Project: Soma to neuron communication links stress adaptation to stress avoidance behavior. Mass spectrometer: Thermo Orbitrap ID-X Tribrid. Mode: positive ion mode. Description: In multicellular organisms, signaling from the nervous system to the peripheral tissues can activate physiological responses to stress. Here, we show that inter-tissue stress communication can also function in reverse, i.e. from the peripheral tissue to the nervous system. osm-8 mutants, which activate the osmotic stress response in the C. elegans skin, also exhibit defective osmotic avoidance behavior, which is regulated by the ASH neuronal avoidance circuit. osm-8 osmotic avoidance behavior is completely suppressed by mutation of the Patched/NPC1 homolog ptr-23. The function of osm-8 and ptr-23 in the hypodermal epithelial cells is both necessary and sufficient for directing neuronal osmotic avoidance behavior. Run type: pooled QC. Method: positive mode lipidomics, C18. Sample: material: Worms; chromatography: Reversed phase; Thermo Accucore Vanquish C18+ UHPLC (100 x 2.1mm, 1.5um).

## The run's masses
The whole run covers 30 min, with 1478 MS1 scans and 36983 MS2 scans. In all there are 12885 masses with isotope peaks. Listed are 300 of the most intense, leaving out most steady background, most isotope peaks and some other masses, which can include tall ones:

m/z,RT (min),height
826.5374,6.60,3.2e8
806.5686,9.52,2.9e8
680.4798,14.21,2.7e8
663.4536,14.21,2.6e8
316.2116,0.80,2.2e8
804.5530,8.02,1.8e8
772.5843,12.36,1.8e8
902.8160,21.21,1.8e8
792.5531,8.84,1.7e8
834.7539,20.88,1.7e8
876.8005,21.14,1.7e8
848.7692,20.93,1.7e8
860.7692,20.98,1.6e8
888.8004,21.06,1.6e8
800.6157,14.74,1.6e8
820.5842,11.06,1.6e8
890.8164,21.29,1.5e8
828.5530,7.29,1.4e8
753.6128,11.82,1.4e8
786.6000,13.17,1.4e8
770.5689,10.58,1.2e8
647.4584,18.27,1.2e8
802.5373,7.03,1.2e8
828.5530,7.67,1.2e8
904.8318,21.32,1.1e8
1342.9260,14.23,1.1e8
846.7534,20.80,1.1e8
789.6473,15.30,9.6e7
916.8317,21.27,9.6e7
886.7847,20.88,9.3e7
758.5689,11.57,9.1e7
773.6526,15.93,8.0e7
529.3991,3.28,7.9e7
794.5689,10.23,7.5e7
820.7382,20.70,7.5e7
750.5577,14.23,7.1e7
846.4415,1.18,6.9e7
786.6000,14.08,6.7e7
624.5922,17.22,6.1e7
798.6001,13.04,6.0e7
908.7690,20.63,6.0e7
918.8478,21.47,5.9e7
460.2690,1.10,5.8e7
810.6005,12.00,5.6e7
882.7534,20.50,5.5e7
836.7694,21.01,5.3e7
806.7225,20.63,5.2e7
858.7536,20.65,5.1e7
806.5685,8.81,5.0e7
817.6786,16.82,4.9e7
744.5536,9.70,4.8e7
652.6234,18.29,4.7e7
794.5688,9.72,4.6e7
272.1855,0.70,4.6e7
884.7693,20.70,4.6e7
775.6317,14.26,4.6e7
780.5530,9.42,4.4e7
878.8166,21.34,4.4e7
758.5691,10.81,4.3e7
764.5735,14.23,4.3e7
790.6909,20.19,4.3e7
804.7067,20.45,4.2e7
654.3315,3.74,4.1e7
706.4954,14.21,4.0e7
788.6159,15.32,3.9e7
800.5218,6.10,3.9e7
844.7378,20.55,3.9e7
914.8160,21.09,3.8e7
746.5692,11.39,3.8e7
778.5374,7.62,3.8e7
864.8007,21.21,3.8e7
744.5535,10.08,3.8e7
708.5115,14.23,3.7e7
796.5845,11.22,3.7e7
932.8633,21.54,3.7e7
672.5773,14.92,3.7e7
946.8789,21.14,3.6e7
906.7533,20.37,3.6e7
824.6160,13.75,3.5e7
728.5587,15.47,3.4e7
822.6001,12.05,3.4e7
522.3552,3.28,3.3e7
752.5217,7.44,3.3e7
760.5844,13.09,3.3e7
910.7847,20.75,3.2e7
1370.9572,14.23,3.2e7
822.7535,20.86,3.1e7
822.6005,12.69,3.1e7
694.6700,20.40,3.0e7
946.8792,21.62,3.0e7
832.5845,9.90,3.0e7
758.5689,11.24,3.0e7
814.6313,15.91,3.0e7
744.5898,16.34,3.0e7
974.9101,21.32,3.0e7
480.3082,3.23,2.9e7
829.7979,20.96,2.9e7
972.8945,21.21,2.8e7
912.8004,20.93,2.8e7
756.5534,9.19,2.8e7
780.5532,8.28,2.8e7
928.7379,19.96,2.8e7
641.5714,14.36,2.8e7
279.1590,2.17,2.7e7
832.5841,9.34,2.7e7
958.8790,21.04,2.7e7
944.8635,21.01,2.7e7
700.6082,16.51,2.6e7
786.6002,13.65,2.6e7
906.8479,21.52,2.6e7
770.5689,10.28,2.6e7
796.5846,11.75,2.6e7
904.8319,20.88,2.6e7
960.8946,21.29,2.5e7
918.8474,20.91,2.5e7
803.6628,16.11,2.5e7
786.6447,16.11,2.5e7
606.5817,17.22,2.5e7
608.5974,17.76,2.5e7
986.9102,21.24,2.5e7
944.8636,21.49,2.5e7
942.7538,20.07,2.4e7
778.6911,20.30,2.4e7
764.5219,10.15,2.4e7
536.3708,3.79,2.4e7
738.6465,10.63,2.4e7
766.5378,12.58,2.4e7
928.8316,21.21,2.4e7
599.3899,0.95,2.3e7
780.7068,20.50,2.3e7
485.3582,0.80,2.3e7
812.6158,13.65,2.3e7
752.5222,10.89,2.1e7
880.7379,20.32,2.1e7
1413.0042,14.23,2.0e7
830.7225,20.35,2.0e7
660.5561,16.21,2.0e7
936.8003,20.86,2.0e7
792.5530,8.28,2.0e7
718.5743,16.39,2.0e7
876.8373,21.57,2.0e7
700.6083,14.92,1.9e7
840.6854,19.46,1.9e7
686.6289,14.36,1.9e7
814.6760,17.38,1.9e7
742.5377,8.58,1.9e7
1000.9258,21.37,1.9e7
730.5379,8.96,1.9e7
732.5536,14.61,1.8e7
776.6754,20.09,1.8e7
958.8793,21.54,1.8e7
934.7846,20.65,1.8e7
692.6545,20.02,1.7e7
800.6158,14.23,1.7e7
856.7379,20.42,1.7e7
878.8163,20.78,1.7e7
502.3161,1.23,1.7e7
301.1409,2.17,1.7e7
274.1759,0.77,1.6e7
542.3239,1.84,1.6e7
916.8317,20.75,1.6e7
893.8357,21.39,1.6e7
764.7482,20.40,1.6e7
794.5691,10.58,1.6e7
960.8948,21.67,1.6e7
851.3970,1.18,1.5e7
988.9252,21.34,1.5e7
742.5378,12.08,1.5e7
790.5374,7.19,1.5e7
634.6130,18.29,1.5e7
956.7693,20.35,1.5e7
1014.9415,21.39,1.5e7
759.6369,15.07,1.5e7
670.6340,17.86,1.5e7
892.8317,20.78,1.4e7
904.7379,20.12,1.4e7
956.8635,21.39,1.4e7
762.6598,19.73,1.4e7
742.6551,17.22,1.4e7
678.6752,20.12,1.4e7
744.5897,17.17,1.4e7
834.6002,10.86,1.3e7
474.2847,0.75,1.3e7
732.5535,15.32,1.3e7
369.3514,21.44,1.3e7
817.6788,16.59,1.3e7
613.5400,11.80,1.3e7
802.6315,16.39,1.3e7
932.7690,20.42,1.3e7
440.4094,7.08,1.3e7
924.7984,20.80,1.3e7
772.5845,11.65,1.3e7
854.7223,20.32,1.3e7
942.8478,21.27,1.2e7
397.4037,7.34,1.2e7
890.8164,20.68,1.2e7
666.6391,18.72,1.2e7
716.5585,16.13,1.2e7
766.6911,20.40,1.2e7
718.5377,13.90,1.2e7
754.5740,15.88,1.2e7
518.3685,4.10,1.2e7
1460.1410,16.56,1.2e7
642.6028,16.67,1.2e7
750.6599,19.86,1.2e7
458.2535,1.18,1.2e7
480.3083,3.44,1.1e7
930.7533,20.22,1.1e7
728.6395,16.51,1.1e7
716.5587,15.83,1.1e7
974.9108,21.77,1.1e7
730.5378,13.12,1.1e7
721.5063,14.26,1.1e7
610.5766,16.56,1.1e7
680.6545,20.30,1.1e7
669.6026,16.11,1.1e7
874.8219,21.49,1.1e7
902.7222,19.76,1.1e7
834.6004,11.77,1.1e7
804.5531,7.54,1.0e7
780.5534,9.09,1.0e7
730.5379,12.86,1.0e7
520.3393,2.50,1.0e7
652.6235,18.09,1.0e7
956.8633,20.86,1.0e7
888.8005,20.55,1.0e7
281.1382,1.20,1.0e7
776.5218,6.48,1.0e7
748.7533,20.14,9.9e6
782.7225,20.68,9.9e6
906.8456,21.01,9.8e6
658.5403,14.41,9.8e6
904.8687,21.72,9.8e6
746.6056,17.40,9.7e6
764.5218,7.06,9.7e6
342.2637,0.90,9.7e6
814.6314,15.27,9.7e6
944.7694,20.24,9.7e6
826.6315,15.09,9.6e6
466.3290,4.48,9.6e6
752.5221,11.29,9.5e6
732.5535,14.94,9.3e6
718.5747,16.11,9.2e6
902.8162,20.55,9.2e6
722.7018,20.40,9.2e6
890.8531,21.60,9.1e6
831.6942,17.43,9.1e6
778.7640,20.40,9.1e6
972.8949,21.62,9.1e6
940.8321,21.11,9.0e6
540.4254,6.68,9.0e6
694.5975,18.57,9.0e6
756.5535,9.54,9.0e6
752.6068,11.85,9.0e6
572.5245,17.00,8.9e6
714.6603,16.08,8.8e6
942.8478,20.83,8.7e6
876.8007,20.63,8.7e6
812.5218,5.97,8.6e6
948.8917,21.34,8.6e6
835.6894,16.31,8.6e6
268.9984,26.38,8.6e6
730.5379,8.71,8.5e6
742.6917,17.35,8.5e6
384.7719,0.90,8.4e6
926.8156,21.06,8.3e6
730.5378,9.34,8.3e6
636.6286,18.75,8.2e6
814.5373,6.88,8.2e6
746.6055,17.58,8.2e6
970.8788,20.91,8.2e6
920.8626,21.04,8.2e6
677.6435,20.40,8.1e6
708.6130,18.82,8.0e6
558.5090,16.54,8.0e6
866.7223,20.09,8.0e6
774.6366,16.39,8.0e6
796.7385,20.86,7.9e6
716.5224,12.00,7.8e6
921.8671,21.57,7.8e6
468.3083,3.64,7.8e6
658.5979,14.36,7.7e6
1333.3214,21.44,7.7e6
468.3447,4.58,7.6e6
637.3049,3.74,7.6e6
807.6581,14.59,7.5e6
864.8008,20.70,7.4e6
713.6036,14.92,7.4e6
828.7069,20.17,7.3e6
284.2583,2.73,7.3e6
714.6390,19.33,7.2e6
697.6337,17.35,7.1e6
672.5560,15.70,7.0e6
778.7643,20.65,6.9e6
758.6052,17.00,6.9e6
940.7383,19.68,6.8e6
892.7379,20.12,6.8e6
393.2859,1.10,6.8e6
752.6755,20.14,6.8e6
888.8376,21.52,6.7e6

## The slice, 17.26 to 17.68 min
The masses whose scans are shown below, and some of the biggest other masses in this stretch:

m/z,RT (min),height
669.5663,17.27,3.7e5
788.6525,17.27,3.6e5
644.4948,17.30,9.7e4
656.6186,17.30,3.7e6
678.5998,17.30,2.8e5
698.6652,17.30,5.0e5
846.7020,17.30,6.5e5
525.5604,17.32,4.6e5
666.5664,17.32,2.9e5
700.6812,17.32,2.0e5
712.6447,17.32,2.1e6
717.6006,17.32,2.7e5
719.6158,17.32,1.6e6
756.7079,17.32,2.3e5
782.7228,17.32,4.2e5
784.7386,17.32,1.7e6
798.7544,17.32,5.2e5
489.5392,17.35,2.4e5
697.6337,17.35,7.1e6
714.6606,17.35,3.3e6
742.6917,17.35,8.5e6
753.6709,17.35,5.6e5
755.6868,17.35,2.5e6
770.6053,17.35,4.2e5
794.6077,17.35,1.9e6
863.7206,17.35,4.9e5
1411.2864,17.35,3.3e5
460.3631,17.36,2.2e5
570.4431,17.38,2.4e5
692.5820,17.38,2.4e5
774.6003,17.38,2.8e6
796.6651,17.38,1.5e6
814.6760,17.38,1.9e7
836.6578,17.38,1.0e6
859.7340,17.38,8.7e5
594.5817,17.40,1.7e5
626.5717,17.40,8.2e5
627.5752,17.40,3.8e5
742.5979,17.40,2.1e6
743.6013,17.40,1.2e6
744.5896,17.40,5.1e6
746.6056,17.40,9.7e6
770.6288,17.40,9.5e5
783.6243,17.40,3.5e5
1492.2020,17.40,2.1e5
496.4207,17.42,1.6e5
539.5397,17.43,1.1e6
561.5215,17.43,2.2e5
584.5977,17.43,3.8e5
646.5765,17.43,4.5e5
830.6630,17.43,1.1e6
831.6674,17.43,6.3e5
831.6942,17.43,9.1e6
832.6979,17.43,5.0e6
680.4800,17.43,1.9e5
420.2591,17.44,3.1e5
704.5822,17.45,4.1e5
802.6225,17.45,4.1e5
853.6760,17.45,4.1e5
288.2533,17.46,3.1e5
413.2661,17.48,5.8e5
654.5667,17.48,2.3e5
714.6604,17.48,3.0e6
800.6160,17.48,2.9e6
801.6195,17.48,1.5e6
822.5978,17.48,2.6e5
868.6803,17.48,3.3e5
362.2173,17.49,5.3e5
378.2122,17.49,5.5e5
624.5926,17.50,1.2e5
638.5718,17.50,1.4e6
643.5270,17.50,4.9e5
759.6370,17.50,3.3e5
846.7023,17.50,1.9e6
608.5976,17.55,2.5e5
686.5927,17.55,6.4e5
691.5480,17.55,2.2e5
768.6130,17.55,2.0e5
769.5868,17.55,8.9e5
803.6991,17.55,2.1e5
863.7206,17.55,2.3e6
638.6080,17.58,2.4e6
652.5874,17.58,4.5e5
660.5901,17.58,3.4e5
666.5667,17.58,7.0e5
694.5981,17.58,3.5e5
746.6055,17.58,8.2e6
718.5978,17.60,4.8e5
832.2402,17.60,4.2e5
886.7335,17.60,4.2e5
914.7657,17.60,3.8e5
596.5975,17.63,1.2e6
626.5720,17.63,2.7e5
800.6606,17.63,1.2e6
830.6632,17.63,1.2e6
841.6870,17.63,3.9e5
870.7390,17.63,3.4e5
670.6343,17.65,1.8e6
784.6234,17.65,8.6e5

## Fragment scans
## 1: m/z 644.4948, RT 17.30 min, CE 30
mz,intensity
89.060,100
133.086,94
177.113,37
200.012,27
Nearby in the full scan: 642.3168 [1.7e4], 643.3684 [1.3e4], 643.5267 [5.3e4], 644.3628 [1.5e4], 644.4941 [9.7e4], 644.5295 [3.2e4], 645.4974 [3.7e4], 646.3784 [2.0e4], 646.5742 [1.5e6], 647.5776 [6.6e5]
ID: Tentatively CCCCCCCCCCCCOCCOCCOCCOCCOCCOCCOCCOCCOCCOCCO or a related isomer (C32H66O11, [M+NH4]+). (p = 0.52). Class: Organooxygen compounds.
Assigned peaks:
m/z 177.113 C8H17O4+
m/z 133.086 C6H13O3+
m/z 89.060 C4H9O2+

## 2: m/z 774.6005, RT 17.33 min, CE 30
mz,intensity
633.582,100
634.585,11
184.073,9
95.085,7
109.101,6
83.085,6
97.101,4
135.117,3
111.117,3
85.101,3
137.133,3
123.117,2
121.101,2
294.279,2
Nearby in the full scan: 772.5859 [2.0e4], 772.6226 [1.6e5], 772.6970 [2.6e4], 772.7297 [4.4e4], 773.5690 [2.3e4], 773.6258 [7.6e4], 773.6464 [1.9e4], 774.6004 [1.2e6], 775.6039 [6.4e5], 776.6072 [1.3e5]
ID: The ion is C43H85NO8P+. (p = 1.00). Class: Glycerophospholipids.
Assigned peaks:
m/z 633.582 C41H77O4+
m/z 184.073 C5H15NO4P+
m/z 109.101 C8H13+
m/z 97.101 C7H13+
m/z 95.085 C7H11+
m/z 83.085 C6H11+

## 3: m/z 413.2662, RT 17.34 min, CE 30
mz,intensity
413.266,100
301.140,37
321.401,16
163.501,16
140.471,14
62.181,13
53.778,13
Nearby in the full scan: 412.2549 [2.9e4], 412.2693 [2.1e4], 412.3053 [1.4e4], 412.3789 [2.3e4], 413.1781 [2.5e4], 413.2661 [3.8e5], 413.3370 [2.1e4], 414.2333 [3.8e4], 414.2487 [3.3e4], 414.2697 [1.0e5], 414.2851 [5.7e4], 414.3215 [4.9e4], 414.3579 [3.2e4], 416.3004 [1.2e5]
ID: The ion is C24H38NaO4+. This scan alone may not settle the call.

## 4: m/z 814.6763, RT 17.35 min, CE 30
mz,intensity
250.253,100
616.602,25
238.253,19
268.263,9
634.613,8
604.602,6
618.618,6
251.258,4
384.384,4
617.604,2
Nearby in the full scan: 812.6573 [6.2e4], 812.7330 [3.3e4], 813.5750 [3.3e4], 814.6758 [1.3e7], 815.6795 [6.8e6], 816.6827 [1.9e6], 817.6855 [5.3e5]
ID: [M+H]+ of HexCer 41:1;O3, C47H91NO9. (p = 0.97).
Assigned peaks:
m/z 634.613 C41H80NO3+
m/z 618.618 C41H80NO2+
m/z 616.602 C41H78NO2+
m/z 604.602 C40H78NO2+
m/z 268.263 C17H34NO+
m/z 250.253 C17H32N+
m/z 238.253 C16H32N+

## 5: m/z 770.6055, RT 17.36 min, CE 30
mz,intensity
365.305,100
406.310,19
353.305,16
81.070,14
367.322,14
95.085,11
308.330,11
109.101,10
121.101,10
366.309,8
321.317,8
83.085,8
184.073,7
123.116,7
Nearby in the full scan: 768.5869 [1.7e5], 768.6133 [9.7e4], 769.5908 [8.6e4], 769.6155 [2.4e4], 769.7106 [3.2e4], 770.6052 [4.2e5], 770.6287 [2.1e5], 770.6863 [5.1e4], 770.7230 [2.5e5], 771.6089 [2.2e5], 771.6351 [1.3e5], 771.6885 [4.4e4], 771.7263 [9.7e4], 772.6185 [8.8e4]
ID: Ion formula probably C44H85NO7P+.
Assigned peaks:
m/z 406.310 C28H40NO+
m/z 367.322 C26H41N+•
m/z 365.305 C23H41O3+
m/z 353.305 C22H41O3+
m/z 308.330 C21H42N+
m/z 184.073 C5H15NO4P+
m/z 123.116 C9H15+
m/z 121.101 C9H13+
m/z 109.101 C8H13+
m/z 95.085 C7H11+
m/z 83.085 C6H11+
m/z 81.070 C6H9+

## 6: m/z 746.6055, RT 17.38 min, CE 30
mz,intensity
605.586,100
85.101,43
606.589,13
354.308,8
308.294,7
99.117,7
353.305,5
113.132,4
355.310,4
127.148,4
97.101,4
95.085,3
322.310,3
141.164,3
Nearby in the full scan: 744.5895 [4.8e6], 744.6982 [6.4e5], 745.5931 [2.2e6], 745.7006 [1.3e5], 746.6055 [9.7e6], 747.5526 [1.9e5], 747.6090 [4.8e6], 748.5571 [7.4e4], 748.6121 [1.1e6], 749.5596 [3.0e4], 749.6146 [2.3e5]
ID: The ion is C42H85NO7P+. (p = 1.00).
Assigned peaks:
m/z 605.586 C40H77O3+
m/z 353.305 C22H41O3+
m/z 308.294 C20H38NO+
m/z 113.132 C8H17+
m/z 99.117 C7H15+
m/z 85.101 C6H13+

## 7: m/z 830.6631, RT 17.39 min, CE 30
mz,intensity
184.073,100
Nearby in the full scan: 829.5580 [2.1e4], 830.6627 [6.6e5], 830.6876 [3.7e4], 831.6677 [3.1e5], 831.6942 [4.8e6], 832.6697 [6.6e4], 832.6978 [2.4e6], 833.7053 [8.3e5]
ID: The ion is C47H93NO8P+. (p = 1.00).
Assigned peaks:
m/z 184.073 C5H15NO4P+

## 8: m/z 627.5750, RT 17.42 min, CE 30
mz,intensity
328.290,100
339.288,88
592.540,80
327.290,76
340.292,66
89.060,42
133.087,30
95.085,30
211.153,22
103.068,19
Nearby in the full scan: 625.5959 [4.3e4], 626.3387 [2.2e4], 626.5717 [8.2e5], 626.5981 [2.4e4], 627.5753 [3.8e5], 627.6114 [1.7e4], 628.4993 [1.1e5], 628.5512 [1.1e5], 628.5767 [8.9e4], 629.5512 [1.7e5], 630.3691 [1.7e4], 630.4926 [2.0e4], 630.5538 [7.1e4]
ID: The ion is C38H76NO5+. The selected precursor is its M+1 isotope peak.

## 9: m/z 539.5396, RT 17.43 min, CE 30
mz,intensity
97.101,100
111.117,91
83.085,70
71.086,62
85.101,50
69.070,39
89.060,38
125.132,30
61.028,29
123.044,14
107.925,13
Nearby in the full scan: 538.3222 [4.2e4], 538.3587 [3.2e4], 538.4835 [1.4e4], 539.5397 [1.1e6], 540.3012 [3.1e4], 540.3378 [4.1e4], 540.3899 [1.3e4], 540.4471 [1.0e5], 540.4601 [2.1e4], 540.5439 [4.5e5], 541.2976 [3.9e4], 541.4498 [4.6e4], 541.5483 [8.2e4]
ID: Ion formula probably C35H71O3+. (p = 0.74).
Assigned peaks:
m/z 125.132 C9H17+
m/z 111.117 C8H15+
m/z 97.101 C7H13+
m/z 85.101 C6H13+
m/z 83.085 C6H11+
m/z 71.086 C5H11+
m/z 69.070 C5H9+
m/z 61.028 C2H5O2+

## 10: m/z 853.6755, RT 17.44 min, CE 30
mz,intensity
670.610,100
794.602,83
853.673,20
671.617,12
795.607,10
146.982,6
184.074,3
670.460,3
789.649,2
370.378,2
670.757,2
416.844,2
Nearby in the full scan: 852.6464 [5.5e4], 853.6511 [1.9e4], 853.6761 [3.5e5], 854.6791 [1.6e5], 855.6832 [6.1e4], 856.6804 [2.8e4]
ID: [M+Na]+ of SM 42:1;O3, C47H95N2O7P. (p = 0.96).
Assigned peaks:
m/z 853.673 C47H95N2NaO7P+ (precursor)
m/z 794.602 C44H86NNaO7P+
m/z 146.982 C2H5NaO4P+

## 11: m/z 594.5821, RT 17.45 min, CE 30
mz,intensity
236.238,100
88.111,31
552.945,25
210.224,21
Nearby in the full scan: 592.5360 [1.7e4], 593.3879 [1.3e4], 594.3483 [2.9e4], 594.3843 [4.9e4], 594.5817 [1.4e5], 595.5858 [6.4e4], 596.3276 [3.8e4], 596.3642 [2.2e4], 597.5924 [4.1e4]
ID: Ion formula probably C38H76NO3+. This scan alone may not settle the call.

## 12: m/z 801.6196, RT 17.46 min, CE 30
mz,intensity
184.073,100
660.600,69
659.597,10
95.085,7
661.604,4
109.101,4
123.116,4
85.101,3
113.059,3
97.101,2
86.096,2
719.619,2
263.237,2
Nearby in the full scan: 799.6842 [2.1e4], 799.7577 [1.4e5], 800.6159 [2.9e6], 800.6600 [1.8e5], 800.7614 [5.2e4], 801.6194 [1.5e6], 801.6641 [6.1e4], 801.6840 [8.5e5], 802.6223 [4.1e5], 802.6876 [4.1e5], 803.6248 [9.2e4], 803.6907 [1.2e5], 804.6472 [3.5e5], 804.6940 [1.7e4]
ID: The ion is C45H87NO8P+. (p = 0.98) Class: Glycerophospholipids. The selected precursor is its M+1 isotope peak.

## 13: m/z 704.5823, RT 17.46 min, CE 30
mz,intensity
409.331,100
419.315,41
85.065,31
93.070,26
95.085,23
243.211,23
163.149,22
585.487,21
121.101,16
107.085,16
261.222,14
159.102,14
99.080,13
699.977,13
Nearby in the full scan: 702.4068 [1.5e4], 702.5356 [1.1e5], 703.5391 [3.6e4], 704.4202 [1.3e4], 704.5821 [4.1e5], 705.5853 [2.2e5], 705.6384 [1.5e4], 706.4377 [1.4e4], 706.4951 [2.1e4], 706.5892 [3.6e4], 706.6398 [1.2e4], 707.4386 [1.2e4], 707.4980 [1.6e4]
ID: Ion formula probably C43H78NO6+.
Assigned peaks:
m/z 585.487 C38H65O4+
m/z 419.315 C26H43O4+
m/z 409.331 C25H45O4+
m/z 243.211 C18H27+
m/z 163.149 C12H19+
m/z 159.102 C8H15O3+
m/z 121.101 C9H13+
m/z 107.085 C8H11+
m/z 99.080 C6H11O+
m/z 95.085 C7H11+
m/z 93.070 C7H9+
m/z 85.065 C5H9O+

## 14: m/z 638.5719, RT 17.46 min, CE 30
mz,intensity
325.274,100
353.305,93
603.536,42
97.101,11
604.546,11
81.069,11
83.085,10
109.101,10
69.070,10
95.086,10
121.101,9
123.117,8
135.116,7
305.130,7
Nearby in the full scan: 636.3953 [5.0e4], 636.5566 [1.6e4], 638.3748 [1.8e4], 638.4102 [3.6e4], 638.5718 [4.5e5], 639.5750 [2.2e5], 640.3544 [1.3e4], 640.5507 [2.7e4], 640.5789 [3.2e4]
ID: The fragments point to diacylglycerol: DG 17:1_19:1, C39H72O5, [M+NH4]+.
Assigned peaks:
m/z 353.305 C22H41O3+
m/z 325.274 C20H37O3+
m/z 135.116 C10H15+
m/z 123.117 C9H15+
m/z 121.101 C9H13+
m/z 109.101 C8H13+
m/z 97.101 C7H13+
m/z 95.086 C7H11+
m/z 83.085 C6H11+
m/z 81.069 C6H9+
m/z 69.070 C5H9+

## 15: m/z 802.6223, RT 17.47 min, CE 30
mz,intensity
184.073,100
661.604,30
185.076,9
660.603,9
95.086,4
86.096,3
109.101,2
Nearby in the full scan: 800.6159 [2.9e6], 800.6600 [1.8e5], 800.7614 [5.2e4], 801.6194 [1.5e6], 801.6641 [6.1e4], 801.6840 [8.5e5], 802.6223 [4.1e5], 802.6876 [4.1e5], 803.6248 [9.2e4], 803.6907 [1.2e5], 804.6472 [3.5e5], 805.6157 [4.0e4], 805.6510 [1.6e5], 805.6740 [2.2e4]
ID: The ion is C45H87NO8P+. (p = 0.93) Class: Glycerophospholipids. The selected precursor is its M+2 isotope peak.

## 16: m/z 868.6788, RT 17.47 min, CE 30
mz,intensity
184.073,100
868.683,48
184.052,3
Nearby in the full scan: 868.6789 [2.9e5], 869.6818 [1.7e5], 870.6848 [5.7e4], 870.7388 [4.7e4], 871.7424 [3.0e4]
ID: Lipid: PC 42:3 (C50H94NO8P, [M+H]+).
Assigned peaks:
m/z 868.683 C50H95NO8P+ (precursor)
m/z 184.073 C5H15NO4P+

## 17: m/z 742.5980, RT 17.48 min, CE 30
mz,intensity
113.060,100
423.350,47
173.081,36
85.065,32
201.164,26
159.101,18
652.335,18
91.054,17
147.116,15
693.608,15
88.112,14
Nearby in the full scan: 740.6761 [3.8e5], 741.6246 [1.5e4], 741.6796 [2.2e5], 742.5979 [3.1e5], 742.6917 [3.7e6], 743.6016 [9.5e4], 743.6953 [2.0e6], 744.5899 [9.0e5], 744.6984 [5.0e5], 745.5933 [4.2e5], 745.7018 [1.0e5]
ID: Ion formula probably C46H80NO6+. This scan alone may not settle the call. (p = 0.70) The spectrum may be mixed.
Assigned peaks:
m/z 423.350 C29H45NO+•
m/z 201.164 C15H21+
m/z 173.081 C8H13O4+
m/z 159.101 C8H15O3+
m/z 147.116 C11H15+
m/z 113.060 C6H9O2+
m/z 91.054 C7H7+
m/z 85.065 C5H9O+

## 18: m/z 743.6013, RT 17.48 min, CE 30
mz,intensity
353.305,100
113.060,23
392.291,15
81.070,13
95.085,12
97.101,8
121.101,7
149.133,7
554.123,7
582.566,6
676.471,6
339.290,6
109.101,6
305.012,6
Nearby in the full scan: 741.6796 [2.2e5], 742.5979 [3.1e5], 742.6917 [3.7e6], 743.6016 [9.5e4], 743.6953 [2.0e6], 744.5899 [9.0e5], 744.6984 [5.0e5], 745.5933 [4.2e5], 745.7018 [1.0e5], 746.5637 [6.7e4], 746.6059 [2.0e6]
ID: Ion formula probably C46H80NO6+. The spectrum may be mixed.

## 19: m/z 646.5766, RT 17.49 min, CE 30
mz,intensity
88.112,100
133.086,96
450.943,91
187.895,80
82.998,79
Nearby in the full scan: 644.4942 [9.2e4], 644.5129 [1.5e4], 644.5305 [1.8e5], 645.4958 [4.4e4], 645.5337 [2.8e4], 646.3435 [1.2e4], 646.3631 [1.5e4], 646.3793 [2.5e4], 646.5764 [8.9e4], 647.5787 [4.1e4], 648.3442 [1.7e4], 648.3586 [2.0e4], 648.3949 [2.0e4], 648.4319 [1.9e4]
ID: Ion formula probably C41H76NO4+. This scan alone may not settle the call.

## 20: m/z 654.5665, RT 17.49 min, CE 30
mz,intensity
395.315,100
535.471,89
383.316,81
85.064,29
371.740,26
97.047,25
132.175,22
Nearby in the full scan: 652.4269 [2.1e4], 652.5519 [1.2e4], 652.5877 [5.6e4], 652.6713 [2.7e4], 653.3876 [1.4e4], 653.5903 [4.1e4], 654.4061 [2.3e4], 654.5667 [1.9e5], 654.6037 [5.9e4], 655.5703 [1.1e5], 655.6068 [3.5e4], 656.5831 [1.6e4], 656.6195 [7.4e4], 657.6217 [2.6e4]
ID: Likely formula C39H72O6 ([M+NH4]+, ion C39H76NO6+). (p = 0.98).
Assigned peaks:
m/z 535.471 C34H63O4+
m/z 395.315 C24H43O4+
m/z 85.064 C5H9O+

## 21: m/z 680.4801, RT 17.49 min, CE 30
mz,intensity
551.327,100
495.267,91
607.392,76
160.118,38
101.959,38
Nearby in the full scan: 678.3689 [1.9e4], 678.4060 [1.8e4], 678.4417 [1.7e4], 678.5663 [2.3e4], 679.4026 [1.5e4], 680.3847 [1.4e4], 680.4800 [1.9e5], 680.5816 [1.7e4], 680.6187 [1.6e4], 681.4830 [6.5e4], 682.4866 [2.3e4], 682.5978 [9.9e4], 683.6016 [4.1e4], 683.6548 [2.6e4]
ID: [M+NH4]+ of C42H63O4P; probably Tris(2,4-di-tert-butylphenyl)phosphate, CC(C)(C)c1ccc(OP(=O)(Oc2ccc(C(C)(C)C)cc2C(C)(C)C)Oc2ccc(C(C)(C)C)cc2C(C)(C)C)c(C(C)(C)C)c1 or a near isomer. (p = 0.72).
Assigned peaks:
m/z 607.392 C38H56O4P+
m/z 551.327 C34H48O4P+
Possible structures for C42H63O4P [M+NH4]+ (probability):
Tris(2,4-di-tert-butylphenyl)phosphate, CC(C)(C)c1ccc(OP(=O)(Oc2ccc(C(C)(C)C)cc2C(C)(C)C)Oc2ccc(C(C)(C)C)cc2C(C)(C)C)c(C(C)(C)C)c1, p=38%
something else, p=62%

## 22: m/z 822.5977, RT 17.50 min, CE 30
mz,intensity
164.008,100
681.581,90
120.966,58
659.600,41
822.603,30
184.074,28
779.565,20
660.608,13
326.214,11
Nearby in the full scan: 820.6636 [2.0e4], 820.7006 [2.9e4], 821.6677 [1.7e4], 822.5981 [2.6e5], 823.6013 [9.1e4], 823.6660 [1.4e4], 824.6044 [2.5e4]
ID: The ion is C45H86NNaO8P+. This ion alone may not settle the call. (p = 0.98).
Assigned peaks:
m/z 822.603 C45H86NNaO8P+ (precursor)
m/z 164.008 C2H8NNaO4P+

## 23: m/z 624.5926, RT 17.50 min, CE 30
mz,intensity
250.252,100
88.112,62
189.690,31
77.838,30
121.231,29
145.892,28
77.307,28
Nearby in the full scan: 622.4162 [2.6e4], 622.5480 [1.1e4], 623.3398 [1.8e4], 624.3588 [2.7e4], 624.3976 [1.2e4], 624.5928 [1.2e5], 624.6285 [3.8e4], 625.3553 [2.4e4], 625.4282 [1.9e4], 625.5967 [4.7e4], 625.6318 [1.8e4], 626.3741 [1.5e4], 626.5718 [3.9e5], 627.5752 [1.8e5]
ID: Ion formula probably C39H78NO4+. (p = 0.72).
Assigned peaks:
m/z 250.252 C17H32N+
m/z 88.112 C5H14N+

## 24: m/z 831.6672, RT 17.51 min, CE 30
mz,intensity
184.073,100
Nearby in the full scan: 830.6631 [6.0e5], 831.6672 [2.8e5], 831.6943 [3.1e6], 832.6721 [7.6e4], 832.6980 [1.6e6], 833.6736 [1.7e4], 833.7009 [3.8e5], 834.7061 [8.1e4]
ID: [M+H]+ of PC 39:1, C47H92NO8P. The selected precursor is its M+1 isotope peak. (p = 0.92) The spectrum may be mixed.

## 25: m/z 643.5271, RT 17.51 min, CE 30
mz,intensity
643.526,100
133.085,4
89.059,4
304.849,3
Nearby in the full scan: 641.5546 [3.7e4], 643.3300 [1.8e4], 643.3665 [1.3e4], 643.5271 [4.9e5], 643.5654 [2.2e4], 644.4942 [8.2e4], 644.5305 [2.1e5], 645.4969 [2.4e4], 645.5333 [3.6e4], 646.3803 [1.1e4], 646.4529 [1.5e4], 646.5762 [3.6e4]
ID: Comes out with scan 14, and together they fit one molecule, C39H72O5, as [M+NH4]+ there and [M+Na]+ here. The ion is then C39H72NaO5+.

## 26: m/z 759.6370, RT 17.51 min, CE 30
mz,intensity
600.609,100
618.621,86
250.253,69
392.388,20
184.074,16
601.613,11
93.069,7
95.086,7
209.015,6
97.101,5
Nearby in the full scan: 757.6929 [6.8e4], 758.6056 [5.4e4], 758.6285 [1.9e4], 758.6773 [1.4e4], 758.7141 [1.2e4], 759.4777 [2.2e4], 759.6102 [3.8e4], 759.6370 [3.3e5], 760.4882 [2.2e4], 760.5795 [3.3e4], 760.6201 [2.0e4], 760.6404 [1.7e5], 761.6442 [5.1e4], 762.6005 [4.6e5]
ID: The ion is C43H88N2O6P+. (p = 1.00).
Assigned peaks:
m/z 392.388 C26H50NO+
m/z 250.253 C17H32N+
m/z 184.074 C5H15NO4P+
m/z 97.101 C7H13+
m/z 95.086 C7H11+
m/z 93.069 C7H9+

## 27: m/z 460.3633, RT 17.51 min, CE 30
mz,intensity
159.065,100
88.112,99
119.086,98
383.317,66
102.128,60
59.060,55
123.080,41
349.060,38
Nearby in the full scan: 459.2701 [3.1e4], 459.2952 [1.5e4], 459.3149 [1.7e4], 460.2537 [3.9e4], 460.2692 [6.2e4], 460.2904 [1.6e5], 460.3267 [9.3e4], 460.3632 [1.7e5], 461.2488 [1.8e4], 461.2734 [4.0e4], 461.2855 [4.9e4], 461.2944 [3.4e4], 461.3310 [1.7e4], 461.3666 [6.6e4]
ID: Ion formula probably C25H50NO6+. (p = 0.80) The spectrum may be mixed.
Assigned peaks:
m/z 159.065 C7H11O4+
m/z 123.080 C8H11O+
m/z 119.086 C9H11+

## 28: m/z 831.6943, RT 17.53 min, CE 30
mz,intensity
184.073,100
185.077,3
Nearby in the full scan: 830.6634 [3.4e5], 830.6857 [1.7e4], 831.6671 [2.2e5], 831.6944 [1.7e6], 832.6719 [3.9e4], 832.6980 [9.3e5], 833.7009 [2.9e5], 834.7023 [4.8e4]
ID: Comes out with scan 10, and the two masses fit one molecule, C47H95N2O7P, as [M+Na]+ there and [M+H]+ here. That would make the ion C47H96N2O7P+.
Assigned peaks:
m/z 184.073 C5H15NO4P+

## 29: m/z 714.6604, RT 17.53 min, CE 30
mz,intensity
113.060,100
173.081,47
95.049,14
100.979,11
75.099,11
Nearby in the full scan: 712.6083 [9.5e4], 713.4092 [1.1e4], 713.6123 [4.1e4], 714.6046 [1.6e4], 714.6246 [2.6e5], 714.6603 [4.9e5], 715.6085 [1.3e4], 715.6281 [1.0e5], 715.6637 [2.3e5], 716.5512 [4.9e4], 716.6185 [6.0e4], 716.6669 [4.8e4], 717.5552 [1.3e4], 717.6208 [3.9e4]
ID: Small ions: 113.060 C6H9O2+, 95.049 C6H7O+.

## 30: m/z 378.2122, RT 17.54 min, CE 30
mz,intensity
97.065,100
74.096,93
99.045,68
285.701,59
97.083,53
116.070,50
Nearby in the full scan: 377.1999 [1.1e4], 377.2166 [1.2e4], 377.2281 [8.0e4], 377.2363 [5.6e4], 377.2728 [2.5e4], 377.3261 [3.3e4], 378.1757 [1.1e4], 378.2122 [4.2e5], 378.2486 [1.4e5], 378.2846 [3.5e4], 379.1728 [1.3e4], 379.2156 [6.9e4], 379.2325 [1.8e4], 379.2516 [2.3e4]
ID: Ion formula probably C17H32NO8+. This scan alone may not settle the call. (p = 0.83).
Assigned peaks:
m/z 116.070 C5H10NO2+
m/z 99.045 C5H7O2+
m/z 97.065 C6H9O+
m/z 74.096 C4H12N+

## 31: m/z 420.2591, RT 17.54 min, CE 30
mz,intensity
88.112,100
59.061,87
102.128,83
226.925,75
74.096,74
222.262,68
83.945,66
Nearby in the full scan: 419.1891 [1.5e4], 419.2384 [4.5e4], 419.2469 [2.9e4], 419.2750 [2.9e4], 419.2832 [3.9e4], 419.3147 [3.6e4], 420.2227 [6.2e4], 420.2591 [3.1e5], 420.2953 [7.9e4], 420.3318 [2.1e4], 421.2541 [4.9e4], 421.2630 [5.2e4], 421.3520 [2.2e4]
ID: Ion formula probably C20H38NO8+. Much of the strong signal is not assigned to this ion.

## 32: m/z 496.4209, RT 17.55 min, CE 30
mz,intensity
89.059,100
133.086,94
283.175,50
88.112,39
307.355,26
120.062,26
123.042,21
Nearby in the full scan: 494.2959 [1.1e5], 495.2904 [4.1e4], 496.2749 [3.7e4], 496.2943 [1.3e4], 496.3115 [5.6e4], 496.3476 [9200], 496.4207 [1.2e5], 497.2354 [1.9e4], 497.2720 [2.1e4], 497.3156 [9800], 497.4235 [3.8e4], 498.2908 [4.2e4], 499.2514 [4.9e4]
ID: Ion formula probably C26H58NO7+. (p = 0.68) The spectrum may be mixed.
Assigned peaks:
m/z 283.175 C12H27O7+

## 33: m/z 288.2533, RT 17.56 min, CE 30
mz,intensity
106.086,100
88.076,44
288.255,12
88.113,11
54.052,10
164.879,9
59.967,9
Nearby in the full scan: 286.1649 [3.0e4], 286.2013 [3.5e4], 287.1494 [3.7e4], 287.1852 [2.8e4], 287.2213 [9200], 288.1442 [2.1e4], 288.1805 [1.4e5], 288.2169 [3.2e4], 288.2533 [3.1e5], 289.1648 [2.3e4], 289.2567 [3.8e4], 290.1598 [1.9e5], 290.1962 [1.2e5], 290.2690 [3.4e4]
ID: Tentatively Lauryl diethanolamide, CCCCCCCCCCCC(=O)N(CCO)CCO or a related isomer (C16H33NO3, [M+H]+). (p = 0.56). Class: Fatty Acyls.
Assigned peaks:
m/z 288.255 C16H34NO3+ (precursor)
m/z 106.086 C4H12NO2+
m/z 88.113 C5H14N+
m/z 88.076 C4H10NO+

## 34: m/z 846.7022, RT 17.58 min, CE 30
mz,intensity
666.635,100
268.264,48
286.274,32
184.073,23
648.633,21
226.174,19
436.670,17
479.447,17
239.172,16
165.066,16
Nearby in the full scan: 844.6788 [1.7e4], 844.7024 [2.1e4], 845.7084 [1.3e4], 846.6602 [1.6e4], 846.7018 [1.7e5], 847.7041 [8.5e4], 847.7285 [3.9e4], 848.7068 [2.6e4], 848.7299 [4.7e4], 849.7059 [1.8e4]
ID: The ion is C48H96NO10+.

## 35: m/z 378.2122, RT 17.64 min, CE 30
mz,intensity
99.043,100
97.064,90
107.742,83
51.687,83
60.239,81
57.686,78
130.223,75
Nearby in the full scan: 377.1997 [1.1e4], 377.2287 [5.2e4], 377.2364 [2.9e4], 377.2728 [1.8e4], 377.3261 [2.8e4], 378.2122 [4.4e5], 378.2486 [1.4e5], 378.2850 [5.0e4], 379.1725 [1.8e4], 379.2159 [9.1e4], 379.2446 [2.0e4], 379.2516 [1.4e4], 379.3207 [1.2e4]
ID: Ion formula probably C17H32NO8+. This scan alone may not settle the call. Much of the strong signal is not assigned to this ion.

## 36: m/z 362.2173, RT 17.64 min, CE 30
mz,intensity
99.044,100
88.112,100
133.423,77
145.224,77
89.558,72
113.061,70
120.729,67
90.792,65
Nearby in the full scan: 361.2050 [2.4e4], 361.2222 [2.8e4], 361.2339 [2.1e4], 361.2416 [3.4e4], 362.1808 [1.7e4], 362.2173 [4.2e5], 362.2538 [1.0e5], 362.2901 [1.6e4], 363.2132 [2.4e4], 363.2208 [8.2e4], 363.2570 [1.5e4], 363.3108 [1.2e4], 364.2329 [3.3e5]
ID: Ion formula probably C17H32NO7+. This scan alone may not settle the call. Much of the strong signal is not assigned to this ion.

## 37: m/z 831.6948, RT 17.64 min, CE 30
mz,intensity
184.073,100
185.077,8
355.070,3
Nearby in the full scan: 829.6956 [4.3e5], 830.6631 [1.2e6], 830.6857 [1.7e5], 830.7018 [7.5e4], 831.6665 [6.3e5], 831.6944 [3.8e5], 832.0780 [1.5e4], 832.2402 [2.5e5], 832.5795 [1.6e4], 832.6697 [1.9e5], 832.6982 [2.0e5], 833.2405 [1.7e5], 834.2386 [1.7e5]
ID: Elutes with scan 10, and together they fit one molecule, C47H95N2O7P, as [M+Na]+ there and [M+H]+ here. That would make the ion C47H96N2O7P+.
Assigned peaks:
m/z 184.073 C5H15NO4P+

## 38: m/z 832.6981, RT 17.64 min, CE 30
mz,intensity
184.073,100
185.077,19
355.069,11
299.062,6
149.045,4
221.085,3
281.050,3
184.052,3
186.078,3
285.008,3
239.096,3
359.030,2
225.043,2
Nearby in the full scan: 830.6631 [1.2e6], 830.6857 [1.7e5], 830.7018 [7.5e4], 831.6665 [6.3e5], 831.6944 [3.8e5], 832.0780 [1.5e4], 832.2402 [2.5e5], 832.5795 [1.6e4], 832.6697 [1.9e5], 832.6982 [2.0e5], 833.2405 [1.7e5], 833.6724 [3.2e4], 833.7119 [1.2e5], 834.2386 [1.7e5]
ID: Likely siloxane background ion. This scan alone may not settle the call. (p = 0.93) The spectrum may be mixed.

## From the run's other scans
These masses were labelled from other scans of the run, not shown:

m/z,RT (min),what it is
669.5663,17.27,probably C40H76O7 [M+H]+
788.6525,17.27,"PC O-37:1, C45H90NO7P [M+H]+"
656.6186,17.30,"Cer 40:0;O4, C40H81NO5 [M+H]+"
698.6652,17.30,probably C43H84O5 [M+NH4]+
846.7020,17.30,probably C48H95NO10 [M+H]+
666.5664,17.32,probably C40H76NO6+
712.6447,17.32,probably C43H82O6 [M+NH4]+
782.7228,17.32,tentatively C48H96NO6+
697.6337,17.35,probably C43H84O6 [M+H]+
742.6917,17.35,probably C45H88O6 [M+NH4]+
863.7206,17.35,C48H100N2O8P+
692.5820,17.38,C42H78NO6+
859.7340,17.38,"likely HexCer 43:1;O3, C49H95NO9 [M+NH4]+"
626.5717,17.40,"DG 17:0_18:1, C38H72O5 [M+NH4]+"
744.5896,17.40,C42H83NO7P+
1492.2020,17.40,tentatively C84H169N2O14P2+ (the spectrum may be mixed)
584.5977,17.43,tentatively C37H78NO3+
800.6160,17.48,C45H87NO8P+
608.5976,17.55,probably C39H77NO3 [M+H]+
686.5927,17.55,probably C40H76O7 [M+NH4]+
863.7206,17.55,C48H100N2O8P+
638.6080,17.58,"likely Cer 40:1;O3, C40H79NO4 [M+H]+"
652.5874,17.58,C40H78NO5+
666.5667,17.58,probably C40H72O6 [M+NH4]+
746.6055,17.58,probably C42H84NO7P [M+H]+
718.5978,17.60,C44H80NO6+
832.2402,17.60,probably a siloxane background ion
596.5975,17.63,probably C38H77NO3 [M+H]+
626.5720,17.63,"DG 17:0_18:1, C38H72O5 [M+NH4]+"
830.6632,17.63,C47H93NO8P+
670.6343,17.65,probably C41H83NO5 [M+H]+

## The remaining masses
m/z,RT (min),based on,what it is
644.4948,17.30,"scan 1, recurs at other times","tentatively CCCCCCCCCCCCOCCOCCOCCOCCOCCOCCOCCOCCOCCOCCO or an isomer, C32H66O11 [M+NH4]+, usually a lab contaminant (perhaps background, or a peak's tail)"
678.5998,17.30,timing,probably [M+Na]+ of the molecule that gives 656.6186 (Cer 40:0;O4)
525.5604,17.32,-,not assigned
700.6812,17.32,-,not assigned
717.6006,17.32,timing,probably [M+Na]+ of the molecule that gives 712.6447 (C43H82O6)
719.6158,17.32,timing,probably [M+Na]+ of the molecule that gives 697.6337 (C43H84O6)
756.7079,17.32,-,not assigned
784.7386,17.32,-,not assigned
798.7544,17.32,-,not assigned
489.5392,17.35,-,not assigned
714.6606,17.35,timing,probably [M+NH4]+ of the molecule that gives 697.6337 (C43H84O6)
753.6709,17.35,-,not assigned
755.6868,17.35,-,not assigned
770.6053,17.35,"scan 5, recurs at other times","tentatively C44H85NO7P+ (perhaps background, or a peak's tail)"
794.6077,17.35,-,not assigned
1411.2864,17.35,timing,probably [2M+NH4]+ of the molecule that gives 697.6337 (C43H84O6)
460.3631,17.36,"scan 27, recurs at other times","tentatively C25H50NO6+ (the spectrum may be mixed) (perhaps background, or a peak's tail)"
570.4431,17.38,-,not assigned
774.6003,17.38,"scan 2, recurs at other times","C43H85NO8P+ (perhaps background, or a peak's tail)"
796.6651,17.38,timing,probably [M+H-H2O]+ of the molecule that gives 814.6760 (HexCer 41:1;O3)
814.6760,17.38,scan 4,"HexCer 41:1;O3, C47H91NO9 [M+H]+"
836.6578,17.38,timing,probably [M+Na]+ of the molecule that gives 814.6760 (HexCer 41:1;O3)
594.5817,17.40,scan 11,tentatively C38H76NO3+
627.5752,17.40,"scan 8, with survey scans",probably an isotope peak of 626.5717
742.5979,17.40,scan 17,tentatively C46H80NO6+ (the spectrum may be mixed)
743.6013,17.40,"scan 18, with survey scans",probably an isotope peak of 742.5979
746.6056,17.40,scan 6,C42H85NO7P+
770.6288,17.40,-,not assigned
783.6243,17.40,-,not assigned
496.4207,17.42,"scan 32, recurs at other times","tentatively C26H58NO7+ (the spectrum may be mixed) (perhaps background, or a peak's tail)"
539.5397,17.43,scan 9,tentatively C35H71O3+
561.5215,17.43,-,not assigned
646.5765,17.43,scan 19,tentatively C41H76NO4+
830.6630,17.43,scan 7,C47H93NO8P+
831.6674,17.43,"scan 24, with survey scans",probably an isotope peak of 830.6630
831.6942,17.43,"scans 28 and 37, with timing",probably [M+H]+ of the molecule that gives 853.6760 (SM 42:1;O3)
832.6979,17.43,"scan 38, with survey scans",probably an isotope peak of 831.6942
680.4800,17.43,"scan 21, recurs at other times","likely Tris(2,4-di-tert-butylphenyl)phosphate or an isomer, C42H63O4P [M+NH4]+, usually a lab contaminant (perhaps background, or a peak's tail)"
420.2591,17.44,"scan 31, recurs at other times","tentatively C20H38NO8+ (the spectrum may be mixed) (perhaps background, or a peak's tail)"
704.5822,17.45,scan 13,tentatively C43H78NO6+
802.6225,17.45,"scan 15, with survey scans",probably an isotope peak of 800.6160
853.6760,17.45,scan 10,"SM 42:1;O3, C47H95N2O7P [M+Na]+"
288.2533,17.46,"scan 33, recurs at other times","tentatively Lauryl diethanolamide or an isomer, C16H33NO3 [M+H]+, usually a lab contaminant (perhaps background, or a peak's tail)"
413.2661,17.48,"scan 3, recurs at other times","probably C24H38NaO4+ (perhaps background, or a peak's tail)"
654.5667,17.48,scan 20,probably C39H72O6 [M+NH4]+
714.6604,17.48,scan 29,not assigned
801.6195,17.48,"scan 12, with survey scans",probably an isotope peak of 800.6160
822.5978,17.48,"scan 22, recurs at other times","probably C45H86NNaO8P+ (perhaps background, or a peak's tail)"
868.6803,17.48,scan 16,"PC 42:3, C50H94NO8P [M+H]+"
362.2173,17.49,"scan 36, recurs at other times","tentatively C17H32NO7+ (the spectrum may be mixed) (perhaps background, or a peak's tail)"
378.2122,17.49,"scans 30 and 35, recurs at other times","tentatively C17H32NO8+ (perhaps background, or a peak's tail)"
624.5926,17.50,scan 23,tentatively C39H78NO4+
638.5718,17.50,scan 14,"DG 17:1_19:1, C39H72O5 [M+NH4]+"
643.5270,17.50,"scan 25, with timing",probably [M+Na]+ of the molecule that gives 638.5718 (DG 17:1_19:1)
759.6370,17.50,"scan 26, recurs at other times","C43H88N2O6P+ (perhaps background, or a peak's tail)"
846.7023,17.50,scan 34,probably C48H96NO10+
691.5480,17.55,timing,probably [M+Na]+ of the molecule that gives 686.5927 (C40H76O7)
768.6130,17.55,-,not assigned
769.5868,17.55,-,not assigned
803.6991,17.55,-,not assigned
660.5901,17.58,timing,probably [M+Na]+ of the molecule that gives 638.6080 (likely Cer 40:1;O3)
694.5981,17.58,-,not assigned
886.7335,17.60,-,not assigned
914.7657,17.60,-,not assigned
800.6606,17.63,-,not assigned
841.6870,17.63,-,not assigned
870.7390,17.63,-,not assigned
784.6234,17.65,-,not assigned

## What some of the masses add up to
- At 17.30 min, 2 masses probably come from one molecule, Cer 40:0;O4 (C40H81NO5): 656.6186 [M+H]+ and 678.5998 [M+Na]+.
- At 17.32 min, 2 masses probably come from one molecule, C43H82O6: 712.6447 [M+NH4]+ and 717.6006 [M+Na]+.
- At 17.35 min, 4 masses probably come from one molecule, C43H84O6: 697.6337 [M+H]+, 719.6158 [M+Na]+, 714.6606 [M+NH4]+ and 1411.2864 [2M+NH4]+.
- At 17.38 min, 3 masses probably come from one molecule, HexCer 41:1;O3 (C47H91NO9): 814.6760 [M+H]+, 836.6578 [M+Na]+ and 796.6651 [M+H-H2O]+.
- At 17.45 min, 2 masses probably come from one molecule, SM 42:1;O3 (C47H95N2O7P): 853.6760 [M+Na]+ and 831.6942 [M+H]+.
- At 17.50 min, 2 masses probably come from one molecule, DG 17:1_19:1 (C39H72O5): 638.5718 [M+NH4]+ and 643.5270 [M+Na]+.
- At 17.55 min, 2 masses probably come from one molecule, C40H76O7: 686.5927 [M+NH4]+ and 691.5480 [M+Na]+.
- At 17.58 min, 2 masses probably come from one molecule, likely Cer 40:1;O3 (C40H79NO4): 638.6080 [M+H]+ and 660.5901 [M+Na]+.